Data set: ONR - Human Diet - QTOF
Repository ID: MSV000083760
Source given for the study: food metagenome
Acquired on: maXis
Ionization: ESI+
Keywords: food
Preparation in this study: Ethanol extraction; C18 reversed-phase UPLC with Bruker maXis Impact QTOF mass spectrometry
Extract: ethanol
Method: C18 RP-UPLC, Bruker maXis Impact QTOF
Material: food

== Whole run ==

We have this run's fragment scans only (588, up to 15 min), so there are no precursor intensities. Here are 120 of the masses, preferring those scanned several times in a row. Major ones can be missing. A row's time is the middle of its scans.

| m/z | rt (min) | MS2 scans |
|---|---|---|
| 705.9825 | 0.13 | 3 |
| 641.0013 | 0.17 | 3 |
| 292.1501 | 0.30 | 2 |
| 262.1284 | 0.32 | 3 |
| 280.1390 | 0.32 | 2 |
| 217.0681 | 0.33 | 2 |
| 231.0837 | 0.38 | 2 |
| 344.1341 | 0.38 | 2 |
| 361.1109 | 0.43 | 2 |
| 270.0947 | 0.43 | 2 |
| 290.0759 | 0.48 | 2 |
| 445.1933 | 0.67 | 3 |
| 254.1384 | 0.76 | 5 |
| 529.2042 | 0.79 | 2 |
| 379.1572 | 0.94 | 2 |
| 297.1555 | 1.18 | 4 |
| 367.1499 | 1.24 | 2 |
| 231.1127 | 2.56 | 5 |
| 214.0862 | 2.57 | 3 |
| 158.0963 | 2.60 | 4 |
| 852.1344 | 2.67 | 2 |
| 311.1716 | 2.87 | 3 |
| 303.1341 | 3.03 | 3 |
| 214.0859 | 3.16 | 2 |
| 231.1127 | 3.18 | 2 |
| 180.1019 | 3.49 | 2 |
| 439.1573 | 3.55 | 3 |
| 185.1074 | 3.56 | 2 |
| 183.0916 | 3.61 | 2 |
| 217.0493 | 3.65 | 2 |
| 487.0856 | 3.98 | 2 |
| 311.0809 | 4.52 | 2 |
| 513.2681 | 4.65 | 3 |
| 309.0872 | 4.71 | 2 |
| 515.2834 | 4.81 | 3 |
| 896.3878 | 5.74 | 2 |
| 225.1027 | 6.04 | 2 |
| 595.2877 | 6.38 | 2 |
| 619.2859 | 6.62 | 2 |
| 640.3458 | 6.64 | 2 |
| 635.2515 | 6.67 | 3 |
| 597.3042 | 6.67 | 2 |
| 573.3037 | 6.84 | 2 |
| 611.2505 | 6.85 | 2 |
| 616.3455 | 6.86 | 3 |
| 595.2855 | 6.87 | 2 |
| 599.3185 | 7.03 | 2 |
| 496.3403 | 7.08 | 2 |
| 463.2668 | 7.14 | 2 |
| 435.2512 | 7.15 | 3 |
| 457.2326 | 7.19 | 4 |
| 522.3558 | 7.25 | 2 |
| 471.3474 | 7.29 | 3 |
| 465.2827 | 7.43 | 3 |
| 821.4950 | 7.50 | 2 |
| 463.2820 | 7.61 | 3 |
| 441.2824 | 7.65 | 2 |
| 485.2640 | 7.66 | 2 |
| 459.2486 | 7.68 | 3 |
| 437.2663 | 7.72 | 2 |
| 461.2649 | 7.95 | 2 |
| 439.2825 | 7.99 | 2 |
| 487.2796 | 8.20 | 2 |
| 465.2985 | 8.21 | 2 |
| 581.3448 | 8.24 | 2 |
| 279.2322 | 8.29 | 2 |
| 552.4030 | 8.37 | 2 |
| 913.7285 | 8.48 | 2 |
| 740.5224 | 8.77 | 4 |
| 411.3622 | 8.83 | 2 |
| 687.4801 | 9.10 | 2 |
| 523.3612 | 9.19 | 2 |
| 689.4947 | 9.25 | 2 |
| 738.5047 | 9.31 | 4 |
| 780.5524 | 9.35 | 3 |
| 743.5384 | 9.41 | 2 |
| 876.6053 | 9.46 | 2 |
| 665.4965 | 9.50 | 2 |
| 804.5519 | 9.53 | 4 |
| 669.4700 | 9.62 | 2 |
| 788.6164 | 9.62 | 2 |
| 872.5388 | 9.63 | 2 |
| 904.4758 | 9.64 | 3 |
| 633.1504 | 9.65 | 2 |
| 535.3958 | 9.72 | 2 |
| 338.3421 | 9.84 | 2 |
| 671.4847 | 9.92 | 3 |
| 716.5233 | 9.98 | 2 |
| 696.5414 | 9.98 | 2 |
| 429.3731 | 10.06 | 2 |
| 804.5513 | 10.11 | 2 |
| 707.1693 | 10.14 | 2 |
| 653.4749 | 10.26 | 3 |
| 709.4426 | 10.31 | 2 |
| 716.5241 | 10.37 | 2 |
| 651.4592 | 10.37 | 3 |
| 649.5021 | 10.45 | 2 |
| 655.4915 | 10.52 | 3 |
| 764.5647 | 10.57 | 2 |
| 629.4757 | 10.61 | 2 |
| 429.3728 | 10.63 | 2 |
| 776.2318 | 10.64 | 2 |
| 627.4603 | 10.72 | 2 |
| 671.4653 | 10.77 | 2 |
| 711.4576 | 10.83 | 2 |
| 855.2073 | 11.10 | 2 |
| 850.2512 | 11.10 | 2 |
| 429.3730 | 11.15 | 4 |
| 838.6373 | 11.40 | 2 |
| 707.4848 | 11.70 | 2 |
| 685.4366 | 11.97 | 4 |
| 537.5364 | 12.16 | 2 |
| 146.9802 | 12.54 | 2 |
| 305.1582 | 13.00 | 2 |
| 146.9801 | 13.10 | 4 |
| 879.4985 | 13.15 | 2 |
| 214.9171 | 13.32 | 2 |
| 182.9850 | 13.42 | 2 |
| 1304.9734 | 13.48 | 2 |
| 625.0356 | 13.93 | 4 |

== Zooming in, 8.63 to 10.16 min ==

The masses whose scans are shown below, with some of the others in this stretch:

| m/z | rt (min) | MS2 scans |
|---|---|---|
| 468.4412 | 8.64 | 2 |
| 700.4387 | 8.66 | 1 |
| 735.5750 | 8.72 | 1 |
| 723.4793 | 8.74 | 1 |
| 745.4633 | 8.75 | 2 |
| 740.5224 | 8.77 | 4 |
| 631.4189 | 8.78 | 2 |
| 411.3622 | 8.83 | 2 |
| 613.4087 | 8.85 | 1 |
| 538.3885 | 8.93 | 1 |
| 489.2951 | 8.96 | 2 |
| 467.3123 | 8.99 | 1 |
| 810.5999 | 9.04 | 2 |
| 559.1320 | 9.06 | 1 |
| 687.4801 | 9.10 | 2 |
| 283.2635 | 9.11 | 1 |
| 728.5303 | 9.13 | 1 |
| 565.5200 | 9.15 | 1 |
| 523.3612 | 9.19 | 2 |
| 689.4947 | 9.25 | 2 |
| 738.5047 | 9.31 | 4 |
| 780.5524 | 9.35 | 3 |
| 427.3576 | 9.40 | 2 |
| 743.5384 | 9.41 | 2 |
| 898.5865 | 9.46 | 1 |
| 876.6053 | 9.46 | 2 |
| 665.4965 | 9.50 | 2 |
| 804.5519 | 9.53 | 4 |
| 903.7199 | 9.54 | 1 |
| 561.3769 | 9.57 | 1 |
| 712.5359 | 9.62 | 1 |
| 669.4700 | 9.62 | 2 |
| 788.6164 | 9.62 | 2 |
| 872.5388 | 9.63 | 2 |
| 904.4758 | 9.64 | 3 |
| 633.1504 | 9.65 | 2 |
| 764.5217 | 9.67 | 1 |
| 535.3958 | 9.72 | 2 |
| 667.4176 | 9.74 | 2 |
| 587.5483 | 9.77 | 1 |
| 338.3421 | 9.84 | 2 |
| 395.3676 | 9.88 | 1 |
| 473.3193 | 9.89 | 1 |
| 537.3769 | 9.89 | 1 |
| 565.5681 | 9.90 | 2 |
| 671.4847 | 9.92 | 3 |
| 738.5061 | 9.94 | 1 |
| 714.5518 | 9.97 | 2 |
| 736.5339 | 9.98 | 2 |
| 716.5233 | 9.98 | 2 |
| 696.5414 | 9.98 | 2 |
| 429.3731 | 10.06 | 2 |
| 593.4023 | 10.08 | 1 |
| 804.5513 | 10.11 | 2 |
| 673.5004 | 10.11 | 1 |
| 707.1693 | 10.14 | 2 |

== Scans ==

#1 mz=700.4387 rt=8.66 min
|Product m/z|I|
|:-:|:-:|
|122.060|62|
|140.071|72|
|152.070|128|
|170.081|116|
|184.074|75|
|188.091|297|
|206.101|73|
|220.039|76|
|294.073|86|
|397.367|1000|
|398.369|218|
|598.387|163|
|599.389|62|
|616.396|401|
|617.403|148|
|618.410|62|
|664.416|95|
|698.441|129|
Fragments with one fitting formula: 152.070 C8H10NO2+, 122.060 C7H8NO+.

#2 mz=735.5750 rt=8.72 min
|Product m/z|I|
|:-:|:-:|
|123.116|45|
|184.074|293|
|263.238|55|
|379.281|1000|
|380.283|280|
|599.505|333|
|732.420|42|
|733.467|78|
Ion formula C42H80NaO8+; adduct and structure open. Confidence 0.95.
Peak formulas, by exact mass: m/z 599.505 C39H67O4+; m/z 379.281 C21H40NaO4+; m/z 263.238 C18H31O+; m/z 123.116 C9H15+

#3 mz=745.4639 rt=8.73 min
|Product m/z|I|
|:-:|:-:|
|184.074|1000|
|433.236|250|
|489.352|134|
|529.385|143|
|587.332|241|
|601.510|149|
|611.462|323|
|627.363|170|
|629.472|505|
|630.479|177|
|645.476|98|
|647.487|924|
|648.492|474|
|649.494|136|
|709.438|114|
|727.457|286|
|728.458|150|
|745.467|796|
Losses from the precursor: H3PO4 to 647.487.

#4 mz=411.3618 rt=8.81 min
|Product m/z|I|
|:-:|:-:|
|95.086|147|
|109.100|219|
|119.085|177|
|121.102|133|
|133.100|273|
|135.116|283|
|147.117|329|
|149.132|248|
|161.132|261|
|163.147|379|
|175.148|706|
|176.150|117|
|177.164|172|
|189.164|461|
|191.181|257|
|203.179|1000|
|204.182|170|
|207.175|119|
C29H47O+; most likely C29H46O as [M+H]+. No structure assigned. Confidence 0.82.
Chance of each structure for C29H46O [M+H]+: CC1(C)CCC2CCC3(C)C(=CCC4C5(C)CCC(=O)C(C)(C)C5CCC43C)C2C1 (0.29); CC1CCC2(C)CCC3(C)C(=CCC4C5(C)CCC(=O)C(C)C5CCC43C)C2C1C (0.03); other (0.68)
Peak formulas, by exact mass: m/z 207.175 C14H23O+; m/z 203.179 C15H23+; m/z 189.164 C14H21+; m/z 177.164 C13H21+; m/z 175.148 C13H19+; m/z 163.147 C12H19+; m/z 161.132 C12H17+; m/z 149.132 C11H17+; m/z 147.117 C11H15+; m/z 135.116 C10H15+; m/z 133.100 C10H13+; m/z 121.102 C9H13+; m/z 119.085 C9H11+; m/z 109.100 C8H13+; m/z 95.086 C7H11+

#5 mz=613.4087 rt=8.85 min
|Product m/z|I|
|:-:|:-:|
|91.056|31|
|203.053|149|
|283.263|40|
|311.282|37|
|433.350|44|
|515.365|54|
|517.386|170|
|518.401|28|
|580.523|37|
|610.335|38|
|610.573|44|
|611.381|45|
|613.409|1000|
Ion formula probably C35H58NaO7+.

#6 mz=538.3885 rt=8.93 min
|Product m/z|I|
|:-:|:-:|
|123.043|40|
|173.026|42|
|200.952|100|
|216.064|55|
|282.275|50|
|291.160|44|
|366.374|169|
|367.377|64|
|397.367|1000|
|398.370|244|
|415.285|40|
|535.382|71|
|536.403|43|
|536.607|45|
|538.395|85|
[M+H]+ of LPE 22:0, C27H56NO7P (rule-based lipid annotation).
Peak formulas, by exact mass: m/z 397.367 C25H49O3+; m/z 216.064 C5H15NO6P+; m/z 123.043 C7H7O2+

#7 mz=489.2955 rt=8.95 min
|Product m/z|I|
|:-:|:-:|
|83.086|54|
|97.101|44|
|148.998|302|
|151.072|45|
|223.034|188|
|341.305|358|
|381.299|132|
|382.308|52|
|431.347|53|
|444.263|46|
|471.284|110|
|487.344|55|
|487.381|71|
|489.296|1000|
C23H47NaO7P+; most likely C23H47O7P as [M+Na]+. No structure assigned. Confidence 0.92. Likely class: Glycerophospholipids.
Chance of each structure for C23H47O7P [M+Na]+: CCCCCCCCCCCCCCCCCC(=O)OCC(O)COP(=O)(O)OCC (in silico) (0.15); CCCCCCCCCCCCCCCCCC(=O)OCC(O)COP(=O)(OC)OC (in silico) (0.03); other (0.82)
Peak formulas, by exact mass: m/z 489.296 precursor; m/z 471.284 C23H45NaO6P+; m/z 381.299 C23H41O4+; m/z 341.305 C21H41O3+; m/z 223.034 C5H13NaO6P+; m/z 151.072 C7H12NaO2+; m/z 148.998 C2H7NaO4P+; m/z 97.101 C7H13+; m/z 83.086 C6H11+

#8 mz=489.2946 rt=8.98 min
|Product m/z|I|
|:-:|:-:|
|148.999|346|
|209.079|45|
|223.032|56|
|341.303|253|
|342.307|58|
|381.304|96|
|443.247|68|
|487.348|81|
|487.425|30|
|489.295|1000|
Ion formula C23H47NaO7P+; adduct and structure open. Another ion of the same compound would help confirm this.

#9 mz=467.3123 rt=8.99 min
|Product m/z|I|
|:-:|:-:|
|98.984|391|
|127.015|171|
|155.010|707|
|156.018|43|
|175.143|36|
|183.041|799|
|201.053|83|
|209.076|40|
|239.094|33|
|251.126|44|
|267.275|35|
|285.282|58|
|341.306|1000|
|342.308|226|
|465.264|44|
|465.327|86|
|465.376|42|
Appears at about the same time as scan 7, and together they fit one molecule, C23H47O7P, as [M+Na]+ there and [M+H]+ here. So this ion is probably C23H48O7P+.
Chance of each structure for C23H47O7P [M+H]+: CCCCCCCCCCCCCCCCCC(=O)OCC(O)COP(=O)(O)OCC (in silico) (0.20); other (0.80)
Peak formulas, by exact mass: m/z 341.306 C21H41O3+; m/z 183.041 C5H12O5P+; m/z 155.010 C3H8O5P+; m/z 127.015 C2H8O4P+; m/z 98.984 H4O4P+

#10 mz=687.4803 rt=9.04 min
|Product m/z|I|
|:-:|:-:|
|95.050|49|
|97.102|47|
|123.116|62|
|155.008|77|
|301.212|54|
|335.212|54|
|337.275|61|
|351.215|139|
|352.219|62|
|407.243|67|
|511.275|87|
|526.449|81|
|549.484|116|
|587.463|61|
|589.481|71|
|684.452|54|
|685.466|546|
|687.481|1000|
Fragments with one fitting formula: 97.102 C7H13+.

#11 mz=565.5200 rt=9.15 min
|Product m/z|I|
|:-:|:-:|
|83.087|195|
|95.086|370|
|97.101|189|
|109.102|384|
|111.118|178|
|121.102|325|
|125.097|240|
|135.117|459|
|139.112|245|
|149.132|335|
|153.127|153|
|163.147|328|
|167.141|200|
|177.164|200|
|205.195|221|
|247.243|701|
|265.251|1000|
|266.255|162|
Ion formula C36H69O4+; adduct and structure open. Confidence 1.00. Likely class: Fatty Acyls.
Peak formulas, by exact mass: m/z 205.195 C15H25+; m/z 177.164 C13H21+; m/z 163.147 C12H19+; m/z 153.127 C10H17O+; m/z 149.132 C11H17+; m/z 139.112 C9H15O+; m/z 135.117 C10H15+; m/z 121.102 C9H13+; m/z 111.118 C8H15+; m/z 109.102 C8H13+; m/z 97.101 C7H13+; m/z 95.086 C7H11+

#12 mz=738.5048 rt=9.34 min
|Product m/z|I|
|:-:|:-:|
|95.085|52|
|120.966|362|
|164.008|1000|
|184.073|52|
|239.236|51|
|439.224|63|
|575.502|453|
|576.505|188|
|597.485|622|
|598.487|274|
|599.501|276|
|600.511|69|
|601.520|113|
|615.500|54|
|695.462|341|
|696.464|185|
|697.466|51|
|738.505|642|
Ion formula C39H74NNaO8P+; adduct and structure open. Confidence 0.98. Likely class: Glycerophospholipids.
Peak formulas, by exact mass: m/z 738.505 precursor; m/z 695.462 C37H69NaO8P+; m/z 599.501 C37H68NaO4+; m/z 597.485 C37H66NaO4+; m/z 164.008 C2H8NNaO4P+; m/z 95.085 C7H11+

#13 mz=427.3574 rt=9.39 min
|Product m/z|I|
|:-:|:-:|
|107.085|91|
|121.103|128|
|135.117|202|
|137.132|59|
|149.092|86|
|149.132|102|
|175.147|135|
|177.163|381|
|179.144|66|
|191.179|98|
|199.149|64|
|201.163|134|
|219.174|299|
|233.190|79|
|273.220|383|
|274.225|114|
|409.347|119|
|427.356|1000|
C29H47O2+; most likely C29H46O2 as [M+H]+. No structure assigned. Confidence 0.94. Likely class: Prenol lipids.
Peak formulas, by exact mass: m/z 427.356 precursor; m/z 409.347 C29H45O+; m/z 233.190 C16H25O+; m/z 219.174 C15H23O+; m/z 199.149 C15H19+; m/z 191.179 C14H23+; m/z 179.144 C12H19O+; m/z 177.163 C13H21+; m/z 149.132 C11H17+; m/z 137.132 C10H17+; m/z 135.117 C10H15+; m/z 107.085 C8H11+

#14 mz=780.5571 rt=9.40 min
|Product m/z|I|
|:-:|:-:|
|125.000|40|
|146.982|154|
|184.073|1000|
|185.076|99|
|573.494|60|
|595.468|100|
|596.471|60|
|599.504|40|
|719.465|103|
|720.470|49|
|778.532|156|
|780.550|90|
C44H79NO8P+; most likely C44H78NO8P as [M+H]+. No structure assigned. Confidence 0.95. Likely class: Glycerophospholipids.
Peak formulas, by exact mass: m/z 780.550 precursor; m/z 599.504 C39H67O4+; m/z 595.468 C32H68O7P+; m/z 184.073 C5H15NO4P+; m/z 125.000 C2H6O4P+

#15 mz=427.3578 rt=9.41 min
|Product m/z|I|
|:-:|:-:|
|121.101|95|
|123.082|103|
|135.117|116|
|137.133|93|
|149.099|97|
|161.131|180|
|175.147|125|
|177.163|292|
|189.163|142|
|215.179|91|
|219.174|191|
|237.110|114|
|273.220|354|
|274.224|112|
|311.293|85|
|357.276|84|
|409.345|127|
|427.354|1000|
Candidate ion formulas, none certain: C29H47O2+ 0.91. Assuming C29H47O2+: assigned ions: 409.345 C29H45O+, 311.293 C20H39O2+, 273.220 C19H29O+, 219.174 C15H23O+, 215.179 C16H23+, 189.163 C14H21+, 177.163 C13H21+, 175.147 C13H19+, 135.117 C10H15+, 121.101 C9H13+.

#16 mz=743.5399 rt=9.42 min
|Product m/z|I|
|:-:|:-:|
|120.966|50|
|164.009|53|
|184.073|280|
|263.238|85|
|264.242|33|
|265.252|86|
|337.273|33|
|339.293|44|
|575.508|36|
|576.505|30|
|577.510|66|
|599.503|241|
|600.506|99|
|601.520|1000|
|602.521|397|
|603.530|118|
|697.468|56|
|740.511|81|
Ion formula probably C41H77NO8P+. Confidence 0.84. Likely class: Glycerophospholipids. The selected precursor is its M+1 isotope peak.

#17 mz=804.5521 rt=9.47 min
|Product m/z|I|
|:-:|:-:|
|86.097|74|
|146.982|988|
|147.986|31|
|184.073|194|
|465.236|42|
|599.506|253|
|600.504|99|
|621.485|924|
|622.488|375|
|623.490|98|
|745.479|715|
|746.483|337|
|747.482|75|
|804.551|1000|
A weak lead: PC 36:4, C44H80NO8P, [M+Na]+. Confidence 0.60.
Peak formulas, by exact mass: m/z 804.551 precursor; m/z 745.479 C41H71NaO8P+; m/z 599.506 C42H65NO+•; m/z 465.236 C23H39NaO6P+; m/z 146.982 C2H5NaO4P+; m/z 86.097 C5H12N+

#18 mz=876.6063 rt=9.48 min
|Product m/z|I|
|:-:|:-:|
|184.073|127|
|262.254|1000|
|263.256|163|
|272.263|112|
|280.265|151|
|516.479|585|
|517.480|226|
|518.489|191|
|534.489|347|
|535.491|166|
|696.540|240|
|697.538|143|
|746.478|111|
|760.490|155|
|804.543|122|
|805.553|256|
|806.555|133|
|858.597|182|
Ion formula C46H86NO14+; adduct and structure open.

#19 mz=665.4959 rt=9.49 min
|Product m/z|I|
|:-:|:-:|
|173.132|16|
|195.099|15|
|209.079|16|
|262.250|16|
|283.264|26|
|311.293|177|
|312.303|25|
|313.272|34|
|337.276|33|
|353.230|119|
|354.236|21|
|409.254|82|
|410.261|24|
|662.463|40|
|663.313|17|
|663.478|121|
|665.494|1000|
Ion formula probably C37H70NaO8+.

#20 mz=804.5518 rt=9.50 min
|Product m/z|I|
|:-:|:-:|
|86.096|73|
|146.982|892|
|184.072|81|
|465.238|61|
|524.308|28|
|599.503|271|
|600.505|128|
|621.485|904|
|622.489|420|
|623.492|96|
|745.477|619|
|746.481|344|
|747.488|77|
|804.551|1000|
A weak lead: PC 36:4, C44H80NO8P, [M+Na]+. Confidence 0.60.
Peak formulas, by exact mass: m/z 804.551 precursor; m/z 745.477 C41H71NaO8P+; m/z 599.503 C39H67O4+; m/z 465.238 C23H39NaO6P+; m/z 146.982 C2H5NaO4P+; m/z 86.096 C5H12N+

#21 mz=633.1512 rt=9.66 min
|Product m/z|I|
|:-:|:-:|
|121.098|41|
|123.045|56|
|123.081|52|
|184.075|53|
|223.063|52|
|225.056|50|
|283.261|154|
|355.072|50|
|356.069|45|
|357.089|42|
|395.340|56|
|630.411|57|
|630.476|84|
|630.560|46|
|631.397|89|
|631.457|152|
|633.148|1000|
Likely siloxane background ion. A better scan would help confirm this. Confidence 0.93.

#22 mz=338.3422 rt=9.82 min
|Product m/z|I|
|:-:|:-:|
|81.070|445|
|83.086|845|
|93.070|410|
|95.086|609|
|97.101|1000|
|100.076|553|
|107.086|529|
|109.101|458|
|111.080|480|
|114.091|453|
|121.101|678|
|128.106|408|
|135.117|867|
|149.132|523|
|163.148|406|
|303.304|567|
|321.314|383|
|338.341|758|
C22H44NO+; most likely C22H43NO as [M+H]+. No structure assigned. Confidence 0.97. Likely class: Fatty Acyls.
Peak formulas, by exact mass: m/z 338.341 precursor; m/z 321.314 C22H41O+; m/z 303.304 C22H39+; m/z 163.148 C12H19+; m/z 149.132 C11H17+; m/z 135.117 C10H15+; m/z 128.106 C7H14NO+; m/z 121.101 C9H13+; m/z 114.091 C6H12NO+; m/z 111.080 C7H11O+; m/z 109.101 C8H13+; m/z 107.086 C8H11+; m/z 100.076 C5H10NO+; m/z 97.101 C7H13+; m/z 95.086 C7H11+; m/z 93.070 C7H9+; m/z 83.086 C6H11+; m/z 81.070 C6H9+

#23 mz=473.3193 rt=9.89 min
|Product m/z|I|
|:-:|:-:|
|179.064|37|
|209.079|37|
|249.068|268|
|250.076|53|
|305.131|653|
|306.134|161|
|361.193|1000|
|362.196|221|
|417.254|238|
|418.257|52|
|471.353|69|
C29H46O3P+; most likely C29H45O3P as [M+H]+. No structure assigned. Confidence 0.94. Likely class: Benzene and substituted derivatives.
Chance of each structure for C29H45O3P [M+H]+: CC(C)(C)c1ccc(OP(C)(=O)Oc2ccc(C(C)(C)C)cc2C(C)(C)C)c(C(C)(C)C)c1 (0.25); bis(2,4-ditert-butylphenyl) methyl phosphite, COP(Oc1ccc(C(C)(C)C)cc1C(C)(C)C)Oc1ccc(C(C)(C)C)cc1C(C)(C)C (0.14); Cc1cc(C(C)(C)C)c(OP(O)Oc2ccc(C(C)(C)C)cc2C(C)(C)C)c(C(C)(C)C)c1 (0.11); other (0.50)
Peak formulas, by exact mass: m/z 417.254 C25H38O3P+; m/z 361.193 C21H30O3P+; m/z 249.068 C13H14O3P+

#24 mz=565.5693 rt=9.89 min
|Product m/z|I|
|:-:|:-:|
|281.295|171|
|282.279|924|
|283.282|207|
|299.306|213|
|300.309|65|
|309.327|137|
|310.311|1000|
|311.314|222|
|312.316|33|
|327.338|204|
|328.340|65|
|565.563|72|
Tentatively N-[2-(hexadecanoylamino)ethyl]octadecanamide, CCCCCCCCCCCCCCCCCC(=O)NCCNC(=O)CCCCCCCCCCCCCCC or a related isomer (C36H72N2O2, [M+H]+). Confidence 0.52. Likely class: Fatty Acyls.
Chance of each structure for C36H72N2O2 [M+H]+: N-[2-(hexadecanoylamino)ethyl]octadecanamide, CCCCCCCCCCCCCCCCCC(=O)NCCNC(=O)CCCCCCCCCCCCCCC (0.49); other (0.51)
Peak formulas, by exact mass: m/z 565.563 precursor; m/z 327.338 C20H43N2O+; m/z 310.311 C20H40NO+; m/z 309.327 C20H41N2+; m/z 299.306 C18H39N2O+; m/z 282.279 C18H36NO+; m/z 281.295 C18H37N2+

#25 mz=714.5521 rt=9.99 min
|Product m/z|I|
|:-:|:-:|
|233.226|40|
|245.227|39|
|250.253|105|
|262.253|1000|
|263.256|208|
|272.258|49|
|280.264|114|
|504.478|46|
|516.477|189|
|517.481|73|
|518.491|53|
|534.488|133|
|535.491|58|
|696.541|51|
A weak lead: HexCer 34:2;O3, C40H75NO9, [M+H]+. Confidence 0.53.
Peak formulas, by exact mass: m/z 696.541 C40H74NO8+; m/z 534.488 C34H64NO3+; m/z 518.491 C34H64NO2+; m/z 516.477 C34H62NO2+; m/z 504.478 C33H62NO2+; m/z 280.264 C18H34NO+; m/z 272.258 C16H34NO2+; m/z 262.253 C18H32N+; m/z 250.253 C17H32N+

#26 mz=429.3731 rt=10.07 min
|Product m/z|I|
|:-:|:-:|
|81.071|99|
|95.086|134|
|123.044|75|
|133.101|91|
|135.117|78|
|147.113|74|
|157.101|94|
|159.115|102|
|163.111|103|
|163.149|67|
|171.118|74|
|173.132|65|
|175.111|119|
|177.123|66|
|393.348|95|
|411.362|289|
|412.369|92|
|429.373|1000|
C29H49O2+; most likely C29H48O2 as [M+H]+. No structure assigned. Confidence 0.85. Likely class: Steroids and steroid derivatives.
Peak formulas, by exact mass: m/z 429.373 precursor; m/z 412.369 C29H48O+•; m/z 411.362 C29H47O+; m/z 175.111 C12H15O+; m/z 173.132 C13H17+; m/z 163.149 C12H19+; m/z 163.111 C11H15O+; m/z 157.101 C12H13+; m/z 135.117 C10H15+; m/z 133.101 C10H13+; m/z 123.044 C7H7O2+; m/z 95.086 C7H11+; m/z 81.071 C6H9+

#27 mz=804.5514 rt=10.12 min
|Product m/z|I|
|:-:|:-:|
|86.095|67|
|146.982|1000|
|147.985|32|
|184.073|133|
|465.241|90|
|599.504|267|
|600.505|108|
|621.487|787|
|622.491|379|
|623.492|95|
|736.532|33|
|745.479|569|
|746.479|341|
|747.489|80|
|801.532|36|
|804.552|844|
A weak lead: PC 36:4, C44H80NO8P, [M+Na]+. Confidence 0.60.
Peak formulas, by exact mass: m/z 804.552 precursor; m/z 745.479 C41H71NaO8P+; m/z 599.504 C39H67O4+; m/z 465.241 C25H38O6P+; m/z 146.982 C2H5NaO4P+; m/z 86.095 C5H12N+

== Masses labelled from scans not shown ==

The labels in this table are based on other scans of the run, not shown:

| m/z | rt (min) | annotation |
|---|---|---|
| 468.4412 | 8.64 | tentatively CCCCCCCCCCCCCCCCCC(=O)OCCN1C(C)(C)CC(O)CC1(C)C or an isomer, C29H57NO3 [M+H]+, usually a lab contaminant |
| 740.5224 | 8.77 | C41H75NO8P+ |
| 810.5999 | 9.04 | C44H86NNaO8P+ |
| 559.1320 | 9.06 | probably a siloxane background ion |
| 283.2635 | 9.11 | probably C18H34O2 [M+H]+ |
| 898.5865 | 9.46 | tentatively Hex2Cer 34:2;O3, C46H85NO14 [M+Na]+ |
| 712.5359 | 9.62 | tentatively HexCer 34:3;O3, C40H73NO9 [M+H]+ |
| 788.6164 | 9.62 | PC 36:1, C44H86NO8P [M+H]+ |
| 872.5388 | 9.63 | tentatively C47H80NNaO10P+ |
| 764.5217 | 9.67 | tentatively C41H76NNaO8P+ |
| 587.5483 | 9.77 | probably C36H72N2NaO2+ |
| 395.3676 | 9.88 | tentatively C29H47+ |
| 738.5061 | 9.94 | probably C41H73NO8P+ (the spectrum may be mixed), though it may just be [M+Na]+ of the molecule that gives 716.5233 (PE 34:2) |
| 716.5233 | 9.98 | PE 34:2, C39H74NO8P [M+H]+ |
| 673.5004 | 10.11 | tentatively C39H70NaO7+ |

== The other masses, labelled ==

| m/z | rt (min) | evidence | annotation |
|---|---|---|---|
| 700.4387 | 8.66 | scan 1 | unassigned |
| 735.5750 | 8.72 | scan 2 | C42H80NaO8+ |
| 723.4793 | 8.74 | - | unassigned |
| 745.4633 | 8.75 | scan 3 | unassigned |
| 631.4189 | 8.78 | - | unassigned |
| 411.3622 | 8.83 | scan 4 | probably C29H46O [M+H]+ |
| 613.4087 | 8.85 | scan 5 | tentatively C35H58NaO7+ |
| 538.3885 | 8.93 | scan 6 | LPE 22:0, C27H56NO7P [M+H]+ |
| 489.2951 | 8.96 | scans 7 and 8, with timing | probably [M+Na]+ of the molecule that gives 467.3123 (C23H47O7P) |
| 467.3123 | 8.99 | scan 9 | probably C23H47O7P [M+H]+ |
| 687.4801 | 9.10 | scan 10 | unassigned |
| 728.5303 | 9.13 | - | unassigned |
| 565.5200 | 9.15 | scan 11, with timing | probably [2M+H]+ of the molecule that gives 283.2635 (C18H34O2) |
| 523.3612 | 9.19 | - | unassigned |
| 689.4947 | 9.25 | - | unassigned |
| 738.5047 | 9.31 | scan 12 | C39H74NNaO8P+ |
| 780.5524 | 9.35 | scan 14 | probably C44H78NO8P [M+H]+ |
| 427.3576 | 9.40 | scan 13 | probably C29H46O2 [M+H]+ |
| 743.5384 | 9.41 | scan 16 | perhaps an isotope peak of C41H77NO8P+ |
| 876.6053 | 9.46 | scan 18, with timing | probably [M+H]+ of the molecule that gives 898.5865 (tentatively Hex2Cer 34:2;O3) |
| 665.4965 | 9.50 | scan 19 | tentatively C37H70NaO8+ |
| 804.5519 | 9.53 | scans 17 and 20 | tentatively PC 36:4, C44H80NO8P [M+Na]+ |
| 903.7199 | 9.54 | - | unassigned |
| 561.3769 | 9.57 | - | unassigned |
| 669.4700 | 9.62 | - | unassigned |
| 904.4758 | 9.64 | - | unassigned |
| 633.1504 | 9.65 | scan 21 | probably a siloxane background ion |
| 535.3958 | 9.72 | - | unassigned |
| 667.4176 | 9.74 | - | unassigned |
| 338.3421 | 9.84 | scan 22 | probably C22H43NO [M+H]+ |
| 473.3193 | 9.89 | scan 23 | probably C29H45O3P [M+H]+ |
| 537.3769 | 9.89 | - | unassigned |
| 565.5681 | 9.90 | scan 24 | tentatively N-[2-(hexadecanoylamino)ethyl]octadecanamide or an isomer, C36H72N2O2 [M+H]+, usually a lab contaminant |
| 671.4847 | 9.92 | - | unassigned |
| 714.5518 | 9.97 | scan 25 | tentatively HexCer 34:2;O3, C40H75NO9 [M+H]+ |
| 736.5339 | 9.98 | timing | probably [M+Na]+ of the molecule that gives 714.5518 (tentatively HexCer 34:2;O3) |
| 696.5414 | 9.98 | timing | probably [M+H-H2O]+ of the molecule that gives 714.5518 (tentatively HexCer 34:2;O3) |
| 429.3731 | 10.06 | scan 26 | probably C29H48O2 [M+H]+ |
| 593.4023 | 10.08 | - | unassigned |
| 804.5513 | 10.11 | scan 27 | tentatively PC 36:4, C44H80NO8P [M+Na]+ |
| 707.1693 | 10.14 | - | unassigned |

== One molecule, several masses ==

- At 8.99 min, 2 masses probably come from one molecule, C23H47O7P: 467.3123 [M+H]+ and 489.2951 [M+Na]+.
- At 9.11 min, 2 masses probably come from one molecule, C18H34O2: 283.2635 [M+H]+ and 565.5200 [2M+H]+.
- At 9.46 min, 2 masses probably come from one molecule, tentatively Hex2Cer 34:2;O3 (C46H85NO14): 898.5865 [M+Na]+ and 876.6053 [M+H]+.
- At 9.97 min, 3 masses probably come from one molecule, tentatively HexCer 34:2;O3 (C40H75NO9): 714.5518 [M+H]+, 736.5339 [M+Na]+ and 696.5414 [M+H-H2O]+.